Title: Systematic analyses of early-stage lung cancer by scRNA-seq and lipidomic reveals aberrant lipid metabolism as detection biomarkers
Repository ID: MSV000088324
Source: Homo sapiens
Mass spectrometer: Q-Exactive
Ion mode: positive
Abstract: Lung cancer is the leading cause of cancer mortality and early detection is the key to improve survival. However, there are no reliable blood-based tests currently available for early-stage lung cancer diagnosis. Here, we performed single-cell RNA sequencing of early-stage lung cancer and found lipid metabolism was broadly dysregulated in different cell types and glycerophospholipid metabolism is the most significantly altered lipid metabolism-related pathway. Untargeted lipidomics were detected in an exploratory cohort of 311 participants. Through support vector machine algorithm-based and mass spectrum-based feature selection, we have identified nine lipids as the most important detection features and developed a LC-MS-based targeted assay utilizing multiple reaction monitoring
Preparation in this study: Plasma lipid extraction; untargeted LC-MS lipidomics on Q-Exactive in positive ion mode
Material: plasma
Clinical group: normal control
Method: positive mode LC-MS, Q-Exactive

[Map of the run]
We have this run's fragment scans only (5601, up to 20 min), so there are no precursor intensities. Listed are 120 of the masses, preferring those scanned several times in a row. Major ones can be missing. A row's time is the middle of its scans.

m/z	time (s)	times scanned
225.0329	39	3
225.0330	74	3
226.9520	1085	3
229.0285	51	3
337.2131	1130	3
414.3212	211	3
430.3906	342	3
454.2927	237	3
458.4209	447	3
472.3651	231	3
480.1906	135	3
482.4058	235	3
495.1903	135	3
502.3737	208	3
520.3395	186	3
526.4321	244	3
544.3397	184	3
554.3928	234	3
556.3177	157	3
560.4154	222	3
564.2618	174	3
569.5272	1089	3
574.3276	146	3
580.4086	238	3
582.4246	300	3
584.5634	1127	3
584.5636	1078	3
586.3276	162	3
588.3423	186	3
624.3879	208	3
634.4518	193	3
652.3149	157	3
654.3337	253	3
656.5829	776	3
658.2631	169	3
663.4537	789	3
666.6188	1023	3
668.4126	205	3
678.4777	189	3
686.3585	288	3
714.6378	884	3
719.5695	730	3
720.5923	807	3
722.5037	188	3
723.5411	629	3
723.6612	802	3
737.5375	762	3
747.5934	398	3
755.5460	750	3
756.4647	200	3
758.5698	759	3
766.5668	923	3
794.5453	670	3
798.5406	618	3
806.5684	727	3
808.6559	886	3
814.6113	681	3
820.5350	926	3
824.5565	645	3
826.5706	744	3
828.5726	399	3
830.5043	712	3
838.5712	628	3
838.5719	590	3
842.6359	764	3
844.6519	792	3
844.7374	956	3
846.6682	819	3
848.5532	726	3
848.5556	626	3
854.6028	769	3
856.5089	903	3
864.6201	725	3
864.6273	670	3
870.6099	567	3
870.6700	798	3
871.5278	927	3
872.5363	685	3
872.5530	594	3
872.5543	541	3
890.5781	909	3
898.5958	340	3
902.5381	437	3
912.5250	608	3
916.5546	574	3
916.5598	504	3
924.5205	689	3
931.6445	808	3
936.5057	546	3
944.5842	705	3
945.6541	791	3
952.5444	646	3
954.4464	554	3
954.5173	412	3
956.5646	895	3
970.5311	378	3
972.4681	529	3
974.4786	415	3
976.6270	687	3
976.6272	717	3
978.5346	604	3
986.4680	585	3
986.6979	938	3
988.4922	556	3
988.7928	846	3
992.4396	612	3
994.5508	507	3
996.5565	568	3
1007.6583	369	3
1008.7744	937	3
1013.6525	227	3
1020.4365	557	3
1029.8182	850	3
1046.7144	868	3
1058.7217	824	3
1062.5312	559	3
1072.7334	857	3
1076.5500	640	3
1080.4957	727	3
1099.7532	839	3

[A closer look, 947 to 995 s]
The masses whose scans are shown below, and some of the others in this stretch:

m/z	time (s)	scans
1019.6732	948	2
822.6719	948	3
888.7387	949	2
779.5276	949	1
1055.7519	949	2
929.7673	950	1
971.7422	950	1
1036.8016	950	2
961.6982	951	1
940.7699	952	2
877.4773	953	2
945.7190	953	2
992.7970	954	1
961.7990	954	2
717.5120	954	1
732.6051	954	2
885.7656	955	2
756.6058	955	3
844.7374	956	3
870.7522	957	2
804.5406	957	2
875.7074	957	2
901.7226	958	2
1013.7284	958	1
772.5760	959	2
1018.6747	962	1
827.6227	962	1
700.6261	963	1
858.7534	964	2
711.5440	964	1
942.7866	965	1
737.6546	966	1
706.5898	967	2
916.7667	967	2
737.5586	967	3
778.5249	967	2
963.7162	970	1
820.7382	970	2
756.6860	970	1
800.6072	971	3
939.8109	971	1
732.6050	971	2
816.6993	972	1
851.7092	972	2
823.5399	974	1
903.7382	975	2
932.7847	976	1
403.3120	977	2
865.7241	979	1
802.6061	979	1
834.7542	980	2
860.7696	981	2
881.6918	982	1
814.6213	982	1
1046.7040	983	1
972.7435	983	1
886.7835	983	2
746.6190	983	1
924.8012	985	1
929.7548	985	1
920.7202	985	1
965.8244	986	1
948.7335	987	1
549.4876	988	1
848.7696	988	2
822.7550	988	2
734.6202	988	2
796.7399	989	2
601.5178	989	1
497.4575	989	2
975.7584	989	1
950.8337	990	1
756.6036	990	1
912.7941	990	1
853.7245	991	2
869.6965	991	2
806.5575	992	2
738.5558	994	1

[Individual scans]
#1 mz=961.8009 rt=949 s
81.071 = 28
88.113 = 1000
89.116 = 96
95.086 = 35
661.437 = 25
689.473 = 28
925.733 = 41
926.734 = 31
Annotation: Ion formula C61H105N2O6+; adduct and structure open. Another ion of the same compound would help confirm this. Estimated probability 0.92.
Fragment ions: 88.113: C5H14N+

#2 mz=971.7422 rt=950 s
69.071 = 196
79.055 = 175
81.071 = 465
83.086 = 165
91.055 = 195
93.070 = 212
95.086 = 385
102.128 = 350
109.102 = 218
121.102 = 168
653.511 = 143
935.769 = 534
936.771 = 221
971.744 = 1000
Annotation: Neutral losses: HCl to 935.769. Fragments with one fitting formula: 121.102 C9H13+, 109.102 C8H13+, 102.128 C6H16N+, 95.086 C7H11+, 93.070 C7H9+, 91.055 C7H7+, 83.086 C6H11+, 81.071 C6H9+, 79.055 C6H7+, 69.071 C5H9+. Formula: undetermined. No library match.

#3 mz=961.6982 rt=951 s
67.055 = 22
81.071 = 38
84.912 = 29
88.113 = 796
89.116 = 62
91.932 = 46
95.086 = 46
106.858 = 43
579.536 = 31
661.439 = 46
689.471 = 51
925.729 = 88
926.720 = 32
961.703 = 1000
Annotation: Neutral losses: HCl to 925.729. Fragments with one fitting formula: 95.086 C7H11+, 88.113 C5H14N+. Formula: undetermined. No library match.

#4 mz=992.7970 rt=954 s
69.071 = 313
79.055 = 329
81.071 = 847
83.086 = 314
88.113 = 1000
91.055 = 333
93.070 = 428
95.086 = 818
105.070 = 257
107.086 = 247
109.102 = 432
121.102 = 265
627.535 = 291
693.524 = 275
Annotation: Ion formula probably C60H107NNaO8+. Another ion of the same compound would help confirm this. Estimated probability 0.84.
Fragment ions: 69.071: C5H9+ | 79.055: C6H7+ | 81.071: C6H9+ | 83.086: C6H11+ | 88.113: C5H14N+ | 91.055: C7H7+ | 93.070: C7H9+ | 95.086: C7H11+ | 105.070: C8H9+ | 107.086: C8H11+ | 109.102: C8H13+ | 121.102: C9H13+ | 693.524: C40H71NO8+•

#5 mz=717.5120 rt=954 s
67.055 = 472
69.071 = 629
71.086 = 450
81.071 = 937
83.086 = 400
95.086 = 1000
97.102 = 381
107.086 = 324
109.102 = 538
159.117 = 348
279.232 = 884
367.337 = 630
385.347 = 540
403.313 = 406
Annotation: Fragments with one fitting formula: 159.117 C12H15+, 109.102 C8H13+, 107.086 C8H11+, 97.102 C7H13+, 95.086 C7H11+, 83.086 C6H11+, 81.071 C6H9+, 71.086 C5H11+, 69.071 C5H9+, 67.055 C5H7+. Formula: undetermined. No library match.

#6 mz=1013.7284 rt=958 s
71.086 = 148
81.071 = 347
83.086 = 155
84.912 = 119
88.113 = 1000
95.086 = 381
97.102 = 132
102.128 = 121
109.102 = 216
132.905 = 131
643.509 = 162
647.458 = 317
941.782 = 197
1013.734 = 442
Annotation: Fragments with one fitting formula: 109.102 C8H13+, 102.128 C6H16N+, 97.102 C7H13+, 95.086 C7H11+, 88.113 C5H14N+, 83.086 C6H11+, 81.071 C6H9+, 71.086 C5H11+. Formula: undetermined. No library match.

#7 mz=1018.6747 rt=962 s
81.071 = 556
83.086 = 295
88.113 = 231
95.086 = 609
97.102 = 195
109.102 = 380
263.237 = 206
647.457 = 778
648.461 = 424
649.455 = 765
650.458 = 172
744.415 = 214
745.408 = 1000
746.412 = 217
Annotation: Fragments with one fitting formula: 109.102 C8H13+, 97.102 C7H13+, 95.086 C7H11+, 88.113 C5H14N+, 83.086 C6H11+, 81.071 C6H9+. Formula: undetermined. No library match.

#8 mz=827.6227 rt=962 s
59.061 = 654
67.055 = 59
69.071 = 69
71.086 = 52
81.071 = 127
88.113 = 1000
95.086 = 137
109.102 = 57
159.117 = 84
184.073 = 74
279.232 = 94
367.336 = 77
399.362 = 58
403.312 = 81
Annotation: Fragments with one fitting formula: 109.102 C8H13+, 95.086 C7H11+, 88.113 C5H14N+, 81.071 C6H9+, 71.086 C5H11+, 69.071 C5H9+, 67.055 C5H7+, 59.061 C2H7N2+. Formula: undetermined. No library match.

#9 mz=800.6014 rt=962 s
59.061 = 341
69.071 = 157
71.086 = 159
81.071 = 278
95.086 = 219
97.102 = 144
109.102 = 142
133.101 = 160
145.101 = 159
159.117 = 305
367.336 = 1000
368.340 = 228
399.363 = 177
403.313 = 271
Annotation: Fragments with one fitting formula: 133.101 C10H13+, 109.102 C8H13+, 97.102 C7H13+, 95.086 C7H11+, 81.071 C6H9+, 71.086 C5H11+, 69.071 C5H9+, 59.061 C2H7N2+. Formula: undetermined. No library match.

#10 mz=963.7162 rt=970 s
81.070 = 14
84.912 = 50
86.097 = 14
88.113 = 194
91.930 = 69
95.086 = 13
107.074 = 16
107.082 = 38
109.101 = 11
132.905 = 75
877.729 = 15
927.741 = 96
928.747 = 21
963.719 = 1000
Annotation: Neutral losses: HCl to 927.741. Fragments with one fitting formula: 95.086 C7H11+, 88.113 C5H14N+, 86.097 C5H12N+, 81.070 C6H9+. Formula: undetermined. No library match.

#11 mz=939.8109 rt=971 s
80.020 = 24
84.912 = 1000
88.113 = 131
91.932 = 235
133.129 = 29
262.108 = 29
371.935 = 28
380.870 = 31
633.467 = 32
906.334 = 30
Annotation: Ion formula probably C59H107N2O6+. Another ion of the same compound would help confirm this. Much of the strong signal is not assigned to this ion.

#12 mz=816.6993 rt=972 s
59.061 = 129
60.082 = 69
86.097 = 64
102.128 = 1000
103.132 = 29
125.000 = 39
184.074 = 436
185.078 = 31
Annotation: Fragments with one fitting formula: 102.128 C6H16N+, 86.097 C5H12N+, 60.082 C3H10N+, 59.061 C2H7N2+. Formula: undetermined. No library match.

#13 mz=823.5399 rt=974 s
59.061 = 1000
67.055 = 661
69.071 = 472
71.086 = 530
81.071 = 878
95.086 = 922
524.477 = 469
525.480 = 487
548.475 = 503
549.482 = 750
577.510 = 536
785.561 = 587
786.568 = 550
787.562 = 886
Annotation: Fragments with one fitting formula: 95.086 C7H11+, 81.071 C6H9+, 71.086 C5H11+, 69.071 C5H9+, 67.055 C5H7+, 59.061 C2H7N2+. Formula: undetermined. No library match.

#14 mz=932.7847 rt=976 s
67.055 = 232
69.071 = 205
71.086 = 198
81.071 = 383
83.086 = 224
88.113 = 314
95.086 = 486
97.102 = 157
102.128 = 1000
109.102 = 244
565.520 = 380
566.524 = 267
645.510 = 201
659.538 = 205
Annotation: Fragments with one fitting formula: 109.102 C8H13+, 102.128 C6H16N+, 97.102 C7H13+, 95.086 C7H11+, 88.113 C5H14N+, 83.086 C6H11+, 81.071 C6H9+, 71.086 C5H11+, 69.071 C5H9+, 67.055 C5H7+. Formula: undetermined. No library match.

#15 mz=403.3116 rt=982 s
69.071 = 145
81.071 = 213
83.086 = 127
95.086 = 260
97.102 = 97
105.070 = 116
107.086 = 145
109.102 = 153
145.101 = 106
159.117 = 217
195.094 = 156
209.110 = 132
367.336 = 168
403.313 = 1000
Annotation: Neutral losses: HCl to 367.336. Fragments with one fitting formula: 159.117 C12H15+, 109.102 C8H13+, 107.086 C8H11+, 105.070 C8H9+, 97.102 C7H13+, 95.086 C7H11+, 83.086 C6H11+, 81.071 C6H9+, 69.071 C5H9+. Tentative formulas, best first: C28H39N2+ 0.43. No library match.

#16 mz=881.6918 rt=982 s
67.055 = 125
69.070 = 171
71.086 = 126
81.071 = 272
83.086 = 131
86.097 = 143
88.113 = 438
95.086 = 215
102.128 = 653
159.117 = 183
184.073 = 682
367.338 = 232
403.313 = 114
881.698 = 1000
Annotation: Fragments with one fitting formula: 159.117 C12H15+, 102.128 C6H16N+, 95.086 C7H11+, 88.113 C5H14N+, 86.097 C5H12N+, 83.086 C6H11+, 81.071 C6H9+, 71.086 C5H11+, 69.070 C5H9+, 67.055 C5H7+. Formula: undetermined. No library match.

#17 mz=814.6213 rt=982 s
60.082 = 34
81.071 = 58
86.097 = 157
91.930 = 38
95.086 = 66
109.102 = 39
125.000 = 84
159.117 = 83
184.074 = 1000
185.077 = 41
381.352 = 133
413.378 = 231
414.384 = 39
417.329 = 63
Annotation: Fragments with one fitting formula: 95.086 C7H11+, 86.097 C5H12N+, 81.071 C6H9+. Formula: undetermined. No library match.

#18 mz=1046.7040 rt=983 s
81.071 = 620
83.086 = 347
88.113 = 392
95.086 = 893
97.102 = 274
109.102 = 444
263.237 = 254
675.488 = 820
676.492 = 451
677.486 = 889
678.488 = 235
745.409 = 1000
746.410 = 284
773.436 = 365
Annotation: Fragments with one fitting formula: 109.102 C8H13+, 97.102 C7H13+, 95.086 C7H11+, 88.113 C5H14N+, 83.086 C6H11+, 81.071 C6H9+. Formula: undetermined. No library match.

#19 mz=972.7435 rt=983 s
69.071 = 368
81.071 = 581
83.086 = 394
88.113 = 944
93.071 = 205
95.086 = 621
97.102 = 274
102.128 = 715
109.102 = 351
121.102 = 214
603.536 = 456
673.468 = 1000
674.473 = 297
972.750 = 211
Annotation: Fragments with one fitting formula: 121.102 C9H13+, 109.102 C8H13+, 102.128 C6H16N+, 97.102 C7H13+, 95.086 C7H11+, 93.071 C7H9+, 88.113 C5H14N+, 83.086 C6H11+, 81.071 C6H9+, 69.071 C5H9+. Formula: undetermined. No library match.

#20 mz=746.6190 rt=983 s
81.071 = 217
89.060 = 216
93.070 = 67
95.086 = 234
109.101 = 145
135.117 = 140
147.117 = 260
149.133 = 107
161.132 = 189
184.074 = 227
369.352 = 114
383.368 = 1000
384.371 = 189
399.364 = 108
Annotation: Fragments with one fitting formula: 149.133 C11H17+, 135.117 C10H15+, 109.101 C8H13+, 95.086 C7H11+, 93.070 C7H9+, 89.060 C4H9O2+, 81.071 C6H9+. Tentative formulas, best first: C42H84NO9+ 0.18. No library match.

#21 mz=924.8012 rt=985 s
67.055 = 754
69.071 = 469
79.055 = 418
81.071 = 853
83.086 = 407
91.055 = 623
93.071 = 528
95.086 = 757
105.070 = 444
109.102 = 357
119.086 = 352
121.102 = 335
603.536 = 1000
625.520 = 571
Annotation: Level 3: TG 56:6 | C59H102O6 | [M+NH4]+. Sum composition; the individual chains are not resolved.
Fragment ions: 67.055: C5H7+ | 69.071: C5H9+ | 79.055: C6H7+ | 81.071: C6H9+ | 83.086: C6H11+ | 91.055: C7H7+ | 93.071: C7H9+ | 95.086: C7H11+ | 105.070: C8H9+ | 109.102: C8H13+ | 119.086: C9H11+ | 121.102: C9H13+ | 603.536: C39H71O4+ | 625.520: C41H69O4+

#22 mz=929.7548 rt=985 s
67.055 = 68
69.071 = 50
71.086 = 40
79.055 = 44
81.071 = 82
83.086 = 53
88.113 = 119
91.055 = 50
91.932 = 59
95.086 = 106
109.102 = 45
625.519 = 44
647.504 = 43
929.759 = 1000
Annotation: Appears at about the same time as scan 21, and together they fit one molecule, C59H102O6, as [M+NH4]+ there and [M+Na]+ here. That would make the ion C59H102NaO6+.
Fragment ions: 67.055: C5H7+ | 69.071: C5H9+ | 71.086: C5H11+ | 79.055: C6H7+ | 81.071: C6H9+ | 83.086: C6H11+ | 91.055: C7H7+ | 95.086: C7H11+ | 109.102: C8H13+ | 929.759: C59H102NaO6+ precursor

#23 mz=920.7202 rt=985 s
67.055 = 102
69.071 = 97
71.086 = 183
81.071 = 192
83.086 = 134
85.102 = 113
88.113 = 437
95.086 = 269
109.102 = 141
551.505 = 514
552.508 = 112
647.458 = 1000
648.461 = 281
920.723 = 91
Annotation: Fragments with one fitting formula: 109.102 C8H13+, 95.086 C7H11+, 88.113 C5H14N+, 85.102 C6H13+, 83.086 C6H11+, 81.071 C6H9+, 71.086 C5H11+, 69.071 C5H9+, 67.055 C5H7+. Formula: undetermined. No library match.

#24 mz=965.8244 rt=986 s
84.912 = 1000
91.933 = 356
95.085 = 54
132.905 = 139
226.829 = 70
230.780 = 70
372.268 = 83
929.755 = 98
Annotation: Ion formula probably C61H109N2O6+. Another ion of the same compound would help confirm this. Much of the strong signal is not assigned to this ion.

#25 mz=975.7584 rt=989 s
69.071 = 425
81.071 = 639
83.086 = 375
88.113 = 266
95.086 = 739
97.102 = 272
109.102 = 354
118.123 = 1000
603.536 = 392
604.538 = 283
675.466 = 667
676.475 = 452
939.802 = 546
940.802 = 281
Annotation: Fragments with one fitting formula: 118.123 C6H16NO+, 109.102 C8H13+, 97.102 C7H13+, 95.086 C7H11+, 88.113 C5H14N+, 83.086 C6H11+, 81.071 C6H9+, 69.071 C5H9+. Formula: undetermined. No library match.

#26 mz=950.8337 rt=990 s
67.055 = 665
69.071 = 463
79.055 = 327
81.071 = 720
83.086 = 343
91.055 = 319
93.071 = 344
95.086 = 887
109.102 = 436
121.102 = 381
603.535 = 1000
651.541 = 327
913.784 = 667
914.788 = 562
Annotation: Fragments with one fitting formula: 121.102 C9H13+, 109.102 C8H13+, 95.086 C7H11+, 93.071 C7H9+, 91.055 C7H7+, 83.086 C6H11+, 81.071 C6H9+, 79.055 C6H7+, 69.071 C5H9+, 67.055 C5H7+. Formula: undetermined. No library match.

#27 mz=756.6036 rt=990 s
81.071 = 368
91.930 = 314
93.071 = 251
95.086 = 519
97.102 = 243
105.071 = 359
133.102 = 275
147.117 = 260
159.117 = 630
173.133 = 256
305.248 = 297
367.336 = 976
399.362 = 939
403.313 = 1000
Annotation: Fragments with one fitting formula: 173.133 C13H17+, 159.117 C12H15+, 147.117 C11H15+, 133.102 C10H13+, 105.071 C8H9+, 97.102 C7H13+, 95.086 C7H11+, 93.071 C7H9+, 81.071 C6H9+. Tentative formulas, best first: C43H82NO9+ 0.11. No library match.

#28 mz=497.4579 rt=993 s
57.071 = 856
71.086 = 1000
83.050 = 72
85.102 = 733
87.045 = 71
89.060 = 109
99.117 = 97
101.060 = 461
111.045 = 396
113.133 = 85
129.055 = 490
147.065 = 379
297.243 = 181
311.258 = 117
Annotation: Ion formula C31H61O4+; adduct and structure open. Estimated probability 0.99. Class: Fatty Acyls.
Fragment ions: 57.071: C4H9+ | 71.086: C5H11+ | 83.050: C5H7O+ | 85.102: C6H13+ | 87.045: C4H7O2+ | 99.117: C7H15+ | 101.060: C5H9O2+ | 111.045: C6H7O2+ | 113.133: C8H17+ | 129.055: C6H9O3+ | 147.065: C6H11O4+ | 297.243: C18H33O3+ | 311.258: C19H35O3+ (C12H26O lost)

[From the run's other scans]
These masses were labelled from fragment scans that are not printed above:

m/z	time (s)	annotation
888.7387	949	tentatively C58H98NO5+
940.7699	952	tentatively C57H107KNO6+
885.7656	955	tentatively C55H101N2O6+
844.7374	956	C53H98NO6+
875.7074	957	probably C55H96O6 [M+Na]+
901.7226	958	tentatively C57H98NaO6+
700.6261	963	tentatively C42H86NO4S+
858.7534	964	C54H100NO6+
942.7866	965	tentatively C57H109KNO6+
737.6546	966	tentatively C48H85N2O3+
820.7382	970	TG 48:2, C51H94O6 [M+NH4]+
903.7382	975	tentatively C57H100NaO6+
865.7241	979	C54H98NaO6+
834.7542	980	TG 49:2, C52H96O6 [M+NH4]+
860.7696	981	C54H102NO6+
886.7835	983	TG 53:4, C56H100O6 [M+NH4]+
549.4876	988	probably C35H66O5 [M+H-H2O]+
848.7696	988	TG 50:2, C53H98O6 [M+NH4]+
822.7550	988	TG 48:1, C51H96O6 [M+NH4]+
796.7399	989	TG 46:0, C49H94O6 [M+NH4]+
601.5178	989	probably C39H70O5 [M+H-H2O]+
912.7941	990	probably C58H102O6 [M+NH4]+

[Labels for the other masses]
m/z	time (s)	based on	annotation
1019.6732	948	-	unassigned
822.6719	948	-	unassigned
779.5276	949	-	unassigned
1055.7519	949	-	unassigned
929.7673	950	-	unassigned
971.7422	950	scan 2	unassigned
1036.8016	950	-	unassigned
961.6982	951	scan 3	unassigned
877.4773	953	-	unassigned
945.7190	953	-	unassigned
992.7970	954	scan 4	tentatively C60H107NNaO8+
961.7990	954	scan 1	probably C61H105N2O6+
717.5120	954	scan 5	unassigned
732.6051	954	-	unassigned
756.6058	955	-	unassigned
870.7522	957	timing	probably [M+NH4]+ of the molecule that gives 875.7074 (C55H96O6)
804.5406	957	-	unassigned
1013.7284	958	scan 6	unassigned
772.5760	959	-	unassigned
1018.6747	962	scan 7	unassigned
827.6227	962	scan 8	unassigned
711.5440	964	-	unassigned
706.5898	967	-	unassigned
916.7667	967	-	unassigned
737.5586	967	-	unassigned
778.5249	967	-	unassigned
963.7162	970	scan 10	unassigned
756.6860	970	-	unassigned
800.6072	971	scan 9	unassigned
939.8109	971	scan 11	tentatively C59H107N2O6+ (the spectrum may be mixed)
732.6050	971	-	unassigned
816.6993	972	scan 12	unassigned
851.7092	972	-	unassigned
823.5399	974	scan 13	unassigned
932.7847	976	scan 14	unassigned
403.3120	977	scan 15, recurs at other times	unassigned (perhaps background, or a peak's tail)
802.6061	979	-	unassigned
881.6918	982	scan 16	unassigned
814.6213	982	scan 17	unassigned
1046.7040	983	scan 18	unassigned
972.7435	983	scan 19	unassigned
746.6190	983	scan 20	unassigned
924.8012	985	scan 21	TG 56:6, C59H102O6 [M+NH4]+
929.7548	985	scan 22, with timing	probably [M+Na]+ of the molecule that gives 924.8012 (TG 56:6)
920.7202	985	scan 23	unassigned
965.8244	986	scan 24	tentatively C61H109N2O6+ (the spectrum may be mixed)
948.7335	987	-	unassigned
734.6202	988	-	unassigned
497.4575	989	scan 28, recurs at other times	C31H61O4+ (perhaps background, or a peak's tail)
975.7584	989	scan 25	unassigned
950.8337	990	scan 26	unassigned
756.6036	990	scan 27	unassigned
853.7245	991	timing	probably [M+Na]+ of the molecule that gives 848.7696 (TG 50:2)
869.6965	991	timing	probably [M+K]+ of the molecule that gives 848.7696 (TG 50:2)
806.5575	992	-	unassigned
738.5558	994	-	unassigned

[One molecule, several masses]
- At 957 s, 2 masses probably come from one molecule, C55H96O6: 875.7074 [M+Na]+ and 870.7522 [M+NH4]+.
- At 985 s, 2 masses probably come from one molecule, TG 56:6 (C59H102O6): 924.8012 [M+NH4]+ and 929.7548 [M+Na]+.
- At 988 s, 3 masses probably come from one molecule, TG 50:2 (C53H98O6): 848.7696 [M+NH4]+, 853.7245 [M+Na]+ and 869.6965 [M+K]+.